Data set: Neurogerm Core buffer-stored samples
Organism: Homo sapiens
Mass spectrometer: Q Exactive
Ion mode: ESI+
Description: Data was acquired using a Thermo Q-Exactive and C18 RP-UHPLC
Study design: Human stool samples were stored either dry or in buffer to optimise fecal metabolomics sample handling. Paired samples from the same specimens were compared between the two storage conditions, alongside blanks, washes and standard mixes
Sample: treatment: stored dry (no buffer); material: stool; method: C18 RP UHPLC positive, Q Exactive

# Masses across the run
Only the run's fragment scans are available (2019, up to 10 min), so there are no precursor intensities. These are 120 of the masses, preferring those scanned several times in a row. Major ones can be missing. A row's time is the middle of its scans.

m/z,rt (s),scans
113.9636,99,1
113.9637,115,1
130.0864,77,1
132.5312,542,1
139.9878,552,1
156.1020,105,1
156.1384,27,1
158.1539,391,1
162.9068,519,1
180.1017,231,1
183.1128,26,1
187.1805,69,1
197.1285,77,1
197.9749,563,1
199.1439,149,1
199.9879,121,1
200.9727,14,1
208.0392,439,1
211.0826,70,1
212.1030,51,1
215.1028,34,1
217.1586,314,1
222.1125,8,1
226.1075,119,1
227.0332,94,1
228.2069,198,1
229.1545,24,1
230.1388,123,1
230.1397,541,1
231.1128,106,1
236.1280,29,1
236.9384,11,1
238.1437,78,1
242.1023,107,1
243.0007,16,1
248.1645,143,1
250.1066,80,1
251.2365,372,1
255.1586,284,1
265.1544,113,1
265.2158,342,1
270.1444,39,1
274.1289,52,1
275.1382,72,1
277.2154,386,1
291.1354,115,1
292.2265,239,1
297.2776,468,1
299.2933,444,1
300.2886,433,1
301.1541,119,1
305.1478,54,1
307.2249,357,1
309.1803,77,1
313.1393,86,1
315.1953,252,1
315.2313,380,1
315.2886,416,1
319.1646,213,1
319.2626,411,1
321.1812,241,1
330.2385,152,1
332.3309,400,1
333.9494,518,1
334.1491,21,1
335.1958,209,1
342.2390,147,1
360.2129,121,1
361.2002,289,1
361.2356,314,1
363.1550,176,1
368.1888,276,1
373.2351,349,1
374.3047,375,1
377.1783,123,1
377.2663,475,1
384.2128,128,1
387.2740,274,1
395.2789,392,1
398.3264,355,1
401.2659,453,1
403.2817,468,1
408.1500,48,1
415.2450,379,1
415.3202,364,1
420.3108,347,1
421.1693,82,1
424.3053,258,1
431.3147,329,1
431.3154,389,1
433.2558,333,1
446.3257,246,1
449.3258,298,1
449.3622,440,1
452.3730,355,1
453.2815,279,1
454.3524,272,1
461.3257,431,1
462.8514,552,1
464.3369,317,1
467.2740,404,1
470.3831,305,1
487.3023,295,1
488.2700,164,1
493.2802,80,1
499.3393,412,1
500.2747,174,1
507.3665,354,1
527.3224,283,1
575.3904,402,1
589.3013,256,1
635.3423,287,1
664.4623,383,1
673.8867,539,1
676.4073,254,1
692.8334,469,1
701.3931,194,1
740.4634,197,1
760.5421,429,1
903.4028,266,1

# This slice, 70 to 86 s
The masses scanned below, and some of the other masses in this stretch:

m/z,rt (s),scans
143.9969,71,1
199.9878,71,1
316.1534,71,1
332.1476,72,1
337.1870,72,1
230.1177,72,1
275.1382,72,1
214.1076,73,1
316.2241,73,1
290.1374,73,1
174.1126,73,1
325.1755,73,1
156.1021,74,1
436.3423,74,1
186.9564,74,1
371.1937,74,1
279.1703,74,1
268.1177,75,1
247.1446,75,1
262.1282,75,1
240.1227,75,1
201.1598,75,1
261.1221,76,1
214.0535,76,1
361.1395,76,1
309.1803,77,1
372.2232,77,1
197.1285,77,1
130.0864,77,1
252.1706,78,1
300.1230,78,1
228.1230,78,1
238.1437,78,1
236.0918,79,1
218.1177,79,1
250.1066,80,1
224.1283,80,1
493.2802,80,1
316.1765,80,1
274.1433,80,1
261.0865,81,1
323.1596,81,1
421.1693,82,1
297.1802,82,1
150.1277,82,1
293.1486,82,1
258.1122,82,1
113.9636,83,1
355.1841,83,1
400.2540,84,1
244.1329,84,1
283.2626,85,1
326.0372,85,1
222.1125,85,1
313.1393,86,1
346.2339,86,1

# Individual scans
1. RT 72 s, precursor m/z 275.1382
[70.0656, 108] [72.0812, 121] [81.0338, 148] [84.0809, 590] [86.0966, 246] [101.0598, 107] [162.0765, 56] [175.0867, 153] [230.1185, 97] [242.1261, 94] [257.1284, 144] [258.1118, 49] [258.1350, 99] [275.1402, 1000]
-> Likely formula C15H18N2O3 ([M+H]+, ion C15H19N2O3+).
Fragment ions: 70.0656 C4H8N+; 72.0812 C4H10N+; 81.0338 C5H5O+ (C10H14N2O2 lost); 84.0809 C5H10N+ (C10H9NO3 lost); 86.0966 C5H12N+ (C10H7NO3 lost); 101.0598 C5H9O2+ (C10H10N2O lost); 175.0867 C10H11N2O+ (C5H8O2 lost); 230.1185 C14H16NO2+ (CH3NO lost); 257.1284 C15H17N2O2+ (H2O lost); 258.1118 C15H16NO3+ (NH3 lost); 258.1350 C15H18N2O2+•; 275.1402 precursor

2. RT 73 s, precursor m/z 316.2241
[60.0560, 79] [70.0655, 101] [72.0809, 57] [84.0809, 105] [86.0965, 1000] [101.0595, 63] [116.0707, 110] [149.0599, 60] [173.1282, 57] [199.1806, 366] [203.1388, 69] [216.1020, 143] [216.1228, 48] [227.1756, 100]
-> Likely formula C15H29N3O4 ([M+H]+, ion C15H30N3O4+).
Fragment ions: 70.0655 C4H8N+; 72.0809 C4H10N+; 84.0809 C5H10N+; 86.0965 C5H12N+; 101.0595 C5H9O2+; 116.0707 C5H10NO2+; 149.0599 C9H9O2+; 173.1282 C8H17N2O2+ (C7H13NO2 lost); 199.1806 C11H23N2O+ (C4H7NO3 lost); 203.1388 C9H19N2O3+ (C6H11NO lost); 216.1228 C10H18NO4+ (C5H12N2 lost); 227.1756 C12H23N2O2+ (C3H7NO2 lost)

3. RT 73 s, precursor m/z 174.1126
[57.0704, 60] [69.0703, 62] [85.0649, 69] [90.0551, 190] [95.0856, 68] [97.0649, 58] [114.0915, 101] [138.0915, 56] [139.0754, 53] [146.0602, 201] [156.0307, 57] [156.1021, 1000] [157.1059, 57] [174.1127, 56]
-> Likely formula C8H15NO3 ([M+H]+, ion C8H16NO3+). Likely class: Carboxylic acids and derivatives.
Fragment ions: 57.0704 C4H9+ (C4H7NO3 lost); 69.0703 C5H9+ (C3H7NO3 lost); 85.0649 C5H9O+ (C3H7NO2 lost); 90.0551 C3H8NO2+ (C5H8O lost); 95.0856 C7H11+ (CH5NO3 lost); 97.0649 C6H9O+ (C2H7NO2 lost); 114.0915 C6H12NO+ (C2H4O2 lost); 138.0915 C8H12NO+ (2 H2O lost); 139.0754 C8H11O2+ (H2O + NH3 lost); 156.1021 C8H14NO2+ (H2O lost); 174.1127 precursor

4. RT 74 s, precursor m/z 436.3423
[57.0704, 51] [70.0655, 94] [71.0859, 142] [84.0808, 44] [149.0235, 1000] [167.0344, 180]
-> Likely formula C26H42O4 ([M+NH4]+, ion C26H46NO4+). Likely class: Benzene and substituted derivatives.
Fragment ions: 57.0704 C4H9+; 71.0859 C5H11+; 149.0235 C8H5O3+; 167.0344 C8H7O4+

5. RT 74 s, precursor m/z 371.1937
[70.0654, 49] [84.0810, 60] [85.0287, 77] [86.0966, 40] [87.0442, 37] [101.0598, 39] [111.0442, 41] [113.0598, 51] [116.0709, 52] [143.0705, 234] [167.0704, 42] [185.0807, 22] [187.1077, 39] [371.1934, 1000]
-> By mass alone: 143.0705 C7H11O3+, 116.0709 C5H10NO2+, 113.0598 C6H9O2+, 111.0442 C6H7O2+, 87.0442 C4H7O2+, 86.0966 C5H12N+, 85.0287 C4H5O2+, 84.0810 C5H10N+, 70.0654 C4H8N+. Possible markers: 86.0966 (leucine or isoleucine immonium), 84.0810 (lysine or pipecolate immonium), 70.0654 (proline immonium).

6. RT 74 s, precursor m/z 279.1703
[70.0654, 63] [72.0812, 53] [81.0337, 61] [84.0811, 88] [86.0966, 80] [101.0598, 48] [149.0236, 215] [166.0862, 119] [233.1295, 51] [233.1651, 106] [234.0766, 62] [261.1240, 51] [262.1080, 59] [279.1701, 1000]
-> Best ion formula, uncertain: C15H23N2O3+.
Fragment ions: 70.0654 C4H8N+; 72.0812 C4H10N+; 81.0337 C5H5O+ (C10H18N2O2 lost); 84.0811 C5H10N+ (C10H13NO3 lost); 86.0966 C5H12N+ (C10H11NO3 lost); 101.0598 C5H9O2+ (C10H14N2O lost); 149.0236 C8H5O3+ (C7H18N2 lost); 166.0862 C9H12NO2+ (C6H11NO lost); 233.1295 C13H17N2O2+ (C2H6O lost); 233.1651 C14H21N2O+ (CH2O2 lost); 279.1701 precursor

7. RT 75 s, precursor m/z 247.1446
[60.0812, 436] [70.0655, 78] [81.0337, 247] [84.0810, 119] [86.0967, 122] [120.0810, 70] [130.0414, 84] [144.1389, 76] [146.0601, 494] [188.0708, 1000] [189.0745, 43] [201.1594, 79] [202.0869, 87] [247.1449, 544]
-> [M+H]+ of C14H18N2O2. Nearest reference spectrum Hypaphorine, C[N+](C)(C)C(Cc1c[nH]c2ccccc12)C(=O)[O-]; the fit is partial, so an isomer is as likely.
Fragment ions: 60.0812 C3H10N+ (C11H9NO2 lost); 146.0601 C9H8NO+ (C5H11NO lost); 188.0708 C11H10NO2+ (C3H9N lost); 247.1449 precursor

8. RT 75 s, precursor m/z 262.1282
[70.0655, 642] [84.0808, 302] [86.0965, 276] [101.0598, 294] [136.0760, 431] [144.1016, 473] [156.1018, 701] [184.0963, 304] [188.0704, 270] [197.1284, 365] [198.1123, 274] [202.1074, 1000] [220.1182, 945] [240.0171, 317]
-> Likely formula C11H19NO6 ([M+H]+, ion C11H20NO6+). Likely class: Carboxylic acids and derivatives.
Fragment ions: 70.0655 C4H8N+ (C7H12O6 lost); 84.0808 C5H10N+ (C6H10O6 lost); 86.0965 C5H12N+ (C6H8O6 lost); 101.0598 C5H9O2+ (C6H11NO4 lost); 136.0760 C8H10NO+; 144.1016 C7H14NO2+ (C4H6O4 lost); 156.1018 C8H14NO2+ (C3H6O4 lost); 184.0963 C9H14NO3+ (C2H6O3 lost); 198.1123 C10H16NO3+ (CH2O2 + H2O lost); 202.1074 C9H16NO4+ (C2H4O2 lost); 220.1182 C9H18NO5+ (C2H2O lost)

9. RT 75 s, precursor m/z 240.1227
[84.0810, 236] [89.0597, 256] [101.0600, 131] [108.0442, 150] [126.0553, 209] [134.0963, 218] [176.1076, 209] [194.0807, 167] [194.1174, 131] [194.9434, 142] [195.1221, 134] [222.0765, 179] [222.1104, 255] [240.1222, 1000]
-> The ion is C12H18NO4+.
Fragment ions: 84.0810 C5H10N+ (C7H8O4 lost); 89.0597 C4H9O2+ (C8H9NO2 lost); 101.0600 C5H9O2+ (C7H9NO2 lost); 108.0442 C6H6NO+ (C6H12O3 lost); 126.0553 C6H8NO2+ (C6H10O2 lost); 134.0963 C9H12N+ (C3H6O4 lost); 176.1076 C11H14NO+ (CH2O2 + H2O lost); 194.0807 C10H12NO3+ (C2H6O lost); 194.1174 C11H16NO2+ (CH2O2 lost); 240.1222 precursor

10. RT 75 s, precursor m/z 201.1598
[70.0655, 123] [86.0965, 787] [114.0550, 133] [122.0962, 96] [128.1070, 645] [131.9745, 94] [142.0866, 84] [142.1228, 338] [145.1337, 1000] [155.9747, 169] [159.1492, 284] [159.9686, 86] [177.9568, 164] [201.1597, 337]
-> [M+H]+ of C10H20N2O2; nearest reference CCC(=O)NCCCCCNC(C)=O, or a close isomer.
Fragment ions: 70.0655 C4H8N+ (C6H13NO2 lost); 86.0965 C5H12N+ (C5H9NO2 lost); 128.1070 C7H14NO+ (C3H7NO lost); 142.1228 C8H16NO+ (C2H5NO lost); 145.1337 C7H17N2O+ (C3H4O lost); 159.1492 C8H19N2O+ (C2H2O lost); 201.1597 precursor

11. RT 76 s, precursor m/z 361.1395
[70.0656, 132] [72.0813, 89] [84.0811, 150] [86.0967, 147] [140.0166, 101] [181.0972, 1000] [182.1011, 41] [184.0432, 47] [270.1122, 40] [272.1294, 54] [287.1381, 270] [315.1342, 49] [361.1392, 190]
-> Likely formula C18H20N2O6 ([M+H]+, ion C18H21N2O6+).
Fragment ions: 70.0656 C4H8N+; 72.0813 C4H10N+; 84.0811 C5H10N+; 86.0967 C5H12N+; 181.0972 C9H13N2O2+ (C9H8O4 lost); 270.1122 C16H16NO3+ (C2H5NO3 lost); 272.1294 C16H18NO3+ (C2H3NO3 lost); 287.1381 C16H19N2O3+ (C2H2O3 lost); 315.1342 C17H19N2O4+ (CH2O2 lost); 361.1392 precursor

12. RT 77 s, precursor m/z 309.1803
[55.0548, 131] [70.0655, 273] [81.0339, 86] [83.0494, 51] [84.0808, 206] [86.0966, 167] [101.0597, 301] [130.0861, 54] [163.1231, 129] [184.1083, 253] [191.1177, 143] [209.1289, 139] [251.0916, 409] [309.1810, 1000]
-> Best ion formula, uncertain: C16H25N2O4+. This spectrum alone may not be enough to confirm it.
Possible structures for C16H24N2O4 [M+H]+ (probability): CC(=O)NC(C(=O)NC(CO)Cc1ccc(O)cc1)C(C)C (in silico), p=0.10; other, p=0.90
Fragment ions: 55.0548 C4H7+; 70.0655 C4H8N+; 81.0339 C5H5O+; 83.0494 C5H7O+; 84.0808 C5H10N+; 86.0966 C5H12N+; 101.0597 C5H9O2+; 130.0861 C6H12NO2+ (C10H13NO2 lost); 163.1231 C10H15N2+ (C6H10O4 lost); 191.1177 C11H15N2O+ (C5H10O3 lost); 209.1289 C11H17N2O2+ (C5H8O2 lost); 309.1810 precursor

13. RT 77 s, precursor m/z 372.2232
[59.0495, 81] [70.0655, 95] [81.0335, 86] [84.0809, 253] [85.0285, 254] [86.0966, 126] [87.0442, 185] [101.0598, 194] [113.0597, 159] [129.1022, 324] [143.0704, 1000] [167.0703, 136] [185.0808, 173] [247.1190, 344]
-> Best ion formula, uncertain: C15H34NO9+.
Fragment ions: 59.0495 C3H7O+; 81.0335 C5H5O+; 85.0285 C4H5O2+; 87.0442 C4H7O2+; 101.0598 C5H9O2+; 113.0597 C6H9O2+; 143.0704 C7H11O3+; 167.0703 C9H11O3+; 185.0808 C9H13O4+

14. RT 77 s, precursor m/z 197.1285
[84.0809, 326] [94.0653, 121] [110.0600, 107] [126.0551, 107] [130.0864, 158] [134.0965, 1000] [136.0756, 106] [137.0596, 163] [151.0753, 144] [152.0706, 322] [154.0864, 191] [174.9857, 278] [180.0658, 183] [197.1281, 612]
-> The ion is C10H17N2O2+.
Fragment ions: 84.0809 C5H10N+ (C5H7NO2 lost); 94.0653 C6H8N+ (C4H9NO2 lost); 110.0600 C6H8NO+ (C4H9NO lost); 126.0551 C6H8NO2+ (C4H9N lost); 130.0864 C6H12NO2+ (C4H5N lost); 134.0965 C9H12N+ (CH5NO2 lost); 136.0756 C8H10NO+ (C2H7NO lost); 137.0596 C8H9O2+ (C2H8N2 lost); 151.0753 C9H11O2+ (CH6N2 lost); 152.0706 C8H10NO2+ (C2H7N lost); 154.0864 C8H12NO2+ (C2H5N lost); 197.1281 precursor

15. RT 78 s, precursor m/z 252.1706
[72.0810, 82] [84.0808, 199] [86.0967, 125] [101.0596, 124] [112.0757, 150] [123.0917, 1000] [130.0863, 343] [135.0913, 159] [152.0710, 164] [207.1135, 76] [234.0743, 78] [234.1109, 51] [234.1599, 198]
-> The ion is C13H22N3O2+.
Fragment ions: 72.0810 C4H10N+ (C9H12N2O2 lost); 84.0808 C5H10N+ (C8H12N2O2 lost); 86.0967 C5H12N+ (C8H10N2O2 lost); 101.0596 C5H9O2+ (C8H13N3 lost); 112.0757 C6H10NO+ (C7H12N2O lost); 123.0917 C7H11N2+ (C6H11NO2 lost); 130.0863 C6H12NO2+ (C7H10N2 lost); 135.0913 C8H11N2+ (C5H11NO2 lost); 152.0710 C8H10NO2+ (C5H12N2 lost); 207.1135 C11H15N2O2+ (C2H7N lost); 234.1599 C13H20N3O+ (H2O lost)

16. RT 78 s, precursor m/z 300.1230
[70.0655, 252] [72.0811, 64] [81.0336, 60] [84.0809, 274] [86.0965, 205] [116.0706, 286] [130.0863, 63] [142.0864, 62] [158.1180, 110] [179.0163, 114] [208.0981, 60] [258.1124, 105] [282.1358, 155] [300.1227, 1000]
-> Best ion formula, uncertain: C17H18NO4+.
Fragment ions: 70.0655 C4H8N+; 72.0811 C4H10N+; 81.0336 C5H5O+; 84.0809 C5H10N+; 86.0965 C5H12N+; 116.0706 C5H10NO2+ (C12H8O2 lost); 130.0863 C6H12NO2+ (C11H6O2 lost); 142.0864 C7H12NO2+ (C10H6O2 lost); 258.1124 C15H16NO3+ (C2H2O lost); 300.1227 precursor

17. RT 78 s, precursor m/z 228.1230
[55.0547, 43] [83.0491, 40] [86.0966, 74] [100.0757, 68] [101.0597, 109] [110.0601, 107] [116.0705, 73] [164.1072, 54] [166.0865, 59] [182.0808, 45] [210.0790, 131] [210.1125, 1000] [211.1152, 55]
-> The ion is C11H18NO4+.
Fragment ions: 55.0547 C4H7+ (C7H11NO4 lost); 83.0491 C5H7O+ (C6H11NO3 lost); 86.0966 C5H12N+ (C6H6O4 lost); 100.0757 C5H10NO+ (C6H8O3 lost); 101.0597 C5H9O2+ (C6H9NO2 lost); 110.0601 C6H8NO+ (C5H10O3 lost); 116.0705 C5H10NO2+ (C6H8O2 lost); 164.1072 C10H14NO+ (CH2O2 + H2O lost); 166.0865 C9H12NO2+ (C2H6O2 lost); 182.0808 C9H12NO3+ (C2H6O lost); 210.1125 C11H16NO3+ (H2O lost)

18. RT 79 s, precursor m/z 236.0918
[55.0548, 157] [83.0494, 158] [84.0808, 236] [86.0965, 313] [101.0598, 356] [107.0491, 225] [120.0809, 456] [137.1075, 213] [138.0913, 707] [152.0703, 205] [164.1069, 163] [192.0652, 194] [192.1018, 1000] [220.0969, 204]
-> Best ion formula, uncertain: C12H14NO4+.
Fragment ions: 55.0548 C4H7+ (C8H7NO4 lost); 83.0494 C5H7O+ (C7H7NO3 lost); 84.0808 C5H10N+ (C7H4O4 lost); 101.0598 C5H9O2+ (C7H5NO2 lost); 107.0491 C7H7O+ (C5H7NO3 lost); 120.0809 C8H10N+ (C4H4O4 lost); 138.0913 C8H12NO+ (C4H2O3 lost); 152.0703 C8H10NO2+ (C4H4O2 lost); 164.1069 C10H14NO+ (C2O3 lost); 192.0652 C10H10NO3+ (C2H4O lost); 192.1018 C11H14NO2+ (CO2 lost)

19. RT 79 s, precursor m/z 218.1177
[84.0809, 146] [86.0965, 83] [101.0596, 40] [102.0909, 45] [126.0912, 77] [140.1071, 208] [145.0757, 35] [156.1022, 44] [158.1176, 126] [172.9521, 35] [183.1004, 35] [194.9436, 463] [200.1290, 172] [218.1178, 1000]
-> Best ion formula, uncertain: C13H16NO2+. May be an in-source fragment.

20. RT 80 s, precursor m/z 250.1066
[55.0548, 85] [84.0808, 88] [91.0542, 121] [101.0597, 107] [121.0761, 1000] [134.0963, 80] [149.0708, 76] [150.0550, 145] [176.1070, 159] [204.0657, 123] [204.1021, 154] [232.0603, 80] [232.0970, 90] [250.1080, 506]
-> Best ion formula, uncertain: C13H16NO4+.

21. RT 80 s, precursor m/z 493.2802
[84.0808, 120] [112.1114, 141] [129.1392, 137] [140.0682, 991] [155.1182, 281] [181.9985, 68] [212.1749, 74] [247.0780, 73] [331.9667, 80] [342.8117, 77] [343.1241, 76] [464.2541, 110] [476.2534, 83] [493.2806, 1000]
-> The ion is C28H37N4O4+. This scan alone may not settle the call.

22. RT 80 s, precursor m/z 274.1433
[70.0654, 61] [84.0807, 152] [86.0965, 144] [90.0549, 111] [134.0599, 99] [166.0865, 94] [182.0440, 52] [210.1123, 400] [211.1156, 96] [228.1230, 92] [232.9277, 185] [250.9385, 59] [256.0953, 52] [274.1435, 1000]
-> Best ion formula, uncertain: C16H20NO3+.
Fragment ions: 70.0654 C4H8N+; 84.0807 C5H10N+ (C11H10O3 lost); 86.0965 C5H12N+ (C11H8O3 lost); 90.0549 C3H8NO2+ (C13H12O lost); 134.0599 C8H8NO+ (C8H12O2 lost); 166.0865 C9H12NO2+ (C7H8O lost); 210.1123 C11H16NO3+ (C5H4 lost); 274.1435 precursor

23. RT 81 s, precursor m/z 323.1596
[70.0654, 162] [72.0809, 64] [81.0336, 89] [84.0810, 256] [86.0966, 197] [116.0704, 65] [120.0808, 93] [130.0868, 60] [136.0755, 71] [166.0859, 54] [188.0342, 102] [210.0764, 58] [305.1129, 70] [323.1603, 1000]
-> Best ion formula, uncertain: C16H23N2O5+.
Possible structures for C16H22N2O5 [M+H]+ (probability): 2-[2-(formyloxyamino)hexanoylamino]-3-phenylpropanoic acid, CCCCC(NOC=O)C(=O)NC(Cc1ccccc1)C(=O)O, p=0.13; other, p=0.87
Fragment ions: 70.0654 C4H8N+; 72.0809 C4H10N+; 81.0336 C5H5O+; 84.0810 C5H10N+; 86.0966 C5H12N+; 116.0704 C5H10NO2+; 120.0808 C8H10N+; 130.0868 C6H12NO2+ (C10H11NO3 lost); 136.0755 C8H10NO+ (C8H13NO4 lost); 166.0859 C9H12NO2+ (C7H11NO3 lost); 210.0764 C10H12NO4+ (C6H11NO lost); 323.1603 precursor

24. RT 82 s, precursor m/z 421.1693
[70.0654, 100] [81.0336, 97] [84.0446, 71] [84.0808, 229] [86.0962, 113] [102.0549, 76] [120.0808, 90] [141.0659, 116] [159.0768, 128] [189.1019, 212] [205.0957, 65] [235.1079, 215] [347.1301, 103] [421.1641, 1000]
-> By mass alone: 141.0659 C6H9N2O2+, 120.0808 C8H10N+, 102.0549 C4H8NO2+, 86.0962 C5H12N+, 84.0808 C5H10N+, 84.0446 C4H6NO+, 70.0654 C4H8N+. Possible markers: 120.0808 (phenylalanine immonium), 86.0962 (leucine or isoleucine immonium), 84.0808 (lysine or pipecolate immonium).

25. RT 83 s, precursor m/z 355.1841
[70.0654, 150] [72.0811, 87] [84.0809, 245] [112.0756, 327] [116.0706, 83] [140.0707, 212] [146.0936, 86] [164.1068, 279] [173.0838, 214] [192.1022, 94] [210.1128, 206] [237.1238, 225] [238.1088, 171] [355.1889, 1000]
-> By mass alone: 140.0707 C7H10NO2+, 116.0706 C5H10NO2+, 84.0809 C5H10N+, 72.0811 C4H10N+, 70.0654 C4H8N+. Possible markers: 84.0809 (lysine or pipecolate immonium), 70.0654 (proline immonium).

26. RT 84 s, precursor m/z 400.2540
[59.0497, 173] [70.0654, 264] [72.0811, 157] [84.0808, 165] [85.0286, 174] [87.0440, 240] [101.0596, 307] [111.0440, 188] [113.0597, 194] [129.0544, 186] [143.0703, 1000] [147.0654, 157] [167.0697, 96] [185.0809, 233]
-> Best ion formula, uncertain: C17H38NO9+.
Fragment ions: 59.0497 C3H7O+; 85.0286 C4H5O2+; 87.0440 C4H7O2+; 101.0596 C5H9O2+; 111.0440 C6H7O2+; 113.0597 C6H9O2+; 129.0544 C6H9O3+; 143.0703 C7H11O3+; 147.0654 C6H11O4+; 167.0697 C9H11O3+; 185.0809 C9H13O4+

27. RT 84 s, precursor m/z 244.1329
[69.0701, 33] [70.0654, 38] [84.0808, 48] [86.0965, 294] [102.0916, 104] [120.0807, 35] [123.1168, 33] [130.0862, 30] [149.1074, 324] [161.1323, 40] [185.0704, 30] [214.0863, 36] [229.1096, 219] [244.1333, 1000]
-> The ion is C15H18NO2+.
Possible structures for C15H17NO2 [M+H]+ (probability): 4-methoxy-N-(4-methoxyphenyl)-N-methylaniline, COc1ccc(N(C)c2ccc(OC)cc2)cc1, p=0.11; other, p=0.89
Fragment ions: 69.0701 C5H9+ (C10H9NO2 lost); 70.0654 C4H8N+ (C11H10O2 lost); 84.0808 C5H10N+ (C10H8O2 lost); 86.0965 C5H12N+ (C10H6O2 lost); 102.0916 C5H12NO+ (C10H6O lost); 120.0807 C8H10N+ (C7H8O2 lost); 123.1168 C9H15+ (C6H3NO2 lost); 130.0862 C6H12NO2+ (C9H6 lost); 161.1323 C12H17+ (C3HNO2 lost); 214.0863 C13H12NO2+ (C2H6 lost); 229.1096 C14H15NO2+•; 244.1333 precursor

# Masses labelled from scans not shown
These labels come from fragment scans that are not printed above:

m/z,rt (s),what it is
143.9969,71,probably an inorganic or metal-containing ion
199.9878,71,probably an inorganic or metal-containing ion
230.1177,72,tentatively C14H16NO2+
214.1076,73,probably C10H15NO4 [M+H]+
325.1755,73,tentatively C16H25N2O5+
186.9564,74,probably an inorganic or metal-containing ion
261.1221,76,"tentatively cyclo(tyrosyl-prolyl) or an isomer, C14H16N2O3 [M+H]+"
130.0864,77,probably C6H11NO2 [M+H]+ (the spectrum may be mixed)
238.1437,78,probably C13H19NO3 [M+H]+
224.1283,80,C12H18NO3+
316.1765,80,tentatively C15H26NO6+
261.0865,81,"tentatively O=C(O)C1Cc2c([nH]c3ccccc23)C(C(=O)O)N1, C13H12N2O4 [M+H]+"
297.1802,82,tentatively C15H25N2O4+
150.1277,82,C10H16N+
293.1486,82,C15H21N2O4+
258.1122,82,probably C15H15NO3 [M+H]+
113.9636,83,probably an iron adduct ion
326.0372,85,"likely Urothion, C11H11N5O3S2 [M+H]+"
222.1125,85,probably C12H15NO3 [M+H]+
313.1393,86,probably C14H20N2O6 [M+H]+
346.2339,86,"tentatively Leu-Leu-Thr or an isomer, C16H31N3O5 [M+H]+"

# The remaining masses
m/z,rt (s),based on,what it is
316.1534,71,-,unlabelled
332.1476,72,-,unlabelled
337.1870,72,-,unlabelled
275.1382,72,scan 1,probably C15H18N2O3 [M+H]+
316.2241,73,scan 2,probably C15H29N3O4 [M+H]+
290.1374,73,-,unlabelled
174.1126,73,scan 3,probably C8H15NO3 [M+H]+
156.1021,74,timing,probably [M+H-H2O]+ of the molecule that gives 174.1126 (C8H15NO3)
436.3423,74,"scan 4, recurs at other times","probably C26H42O4 [M+NH4]+ (perhaps background, or a peak's tail)"
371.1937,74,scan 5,unlabelled
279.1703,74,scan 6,tentatively C15H23N2O3+
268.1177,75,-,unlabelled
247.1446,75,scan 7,"tentatively Hypaphorine or an isomer, C14H18N2O2 [M+H]+"
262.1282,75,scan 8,probably C11H19NO6 [M+H]+
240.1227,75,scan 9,C12H18NO4+
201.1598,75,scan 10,"tentatively CCC(=O)NCCCCCNC(C)=O or an isomer, C10H20N2O2 [M+H]+"
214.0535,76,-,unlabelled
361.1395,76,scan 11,probably C18H20N2O6 [M+H]+
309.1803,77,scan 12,tentatively C16H25N2O4+
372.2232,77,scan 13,tentatively C15H34NO9+
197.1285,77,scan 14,C10H17N2O2+
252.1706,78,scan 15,C13H22N3O2+
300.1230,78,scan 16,tentatively C17H18NO4+
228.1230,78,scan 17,C11H18NO4+
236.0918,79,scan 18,tentatively C12H14NO4+
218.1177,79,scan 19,tentatively C13H16NO2+
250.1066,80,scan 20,tentatively C13H16NO4+
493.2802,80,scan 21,probably C28H37N4O4+
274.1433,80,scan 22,tentatively C16H20NO3+
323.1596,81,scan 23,tentatively C16H23N2O5+
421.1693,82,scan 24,unlabelled
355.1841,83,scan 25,unlabelled
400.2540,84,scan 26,tentatively C17H38NO9+
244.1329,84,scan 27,C15H18NO2+
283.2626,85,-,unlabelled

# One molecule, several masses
- At 73 s, 2 masses probably come from one molecule, C8H15NO3: 174.1126 [M+H]+ and 156.1021 [M+H-H2O]+.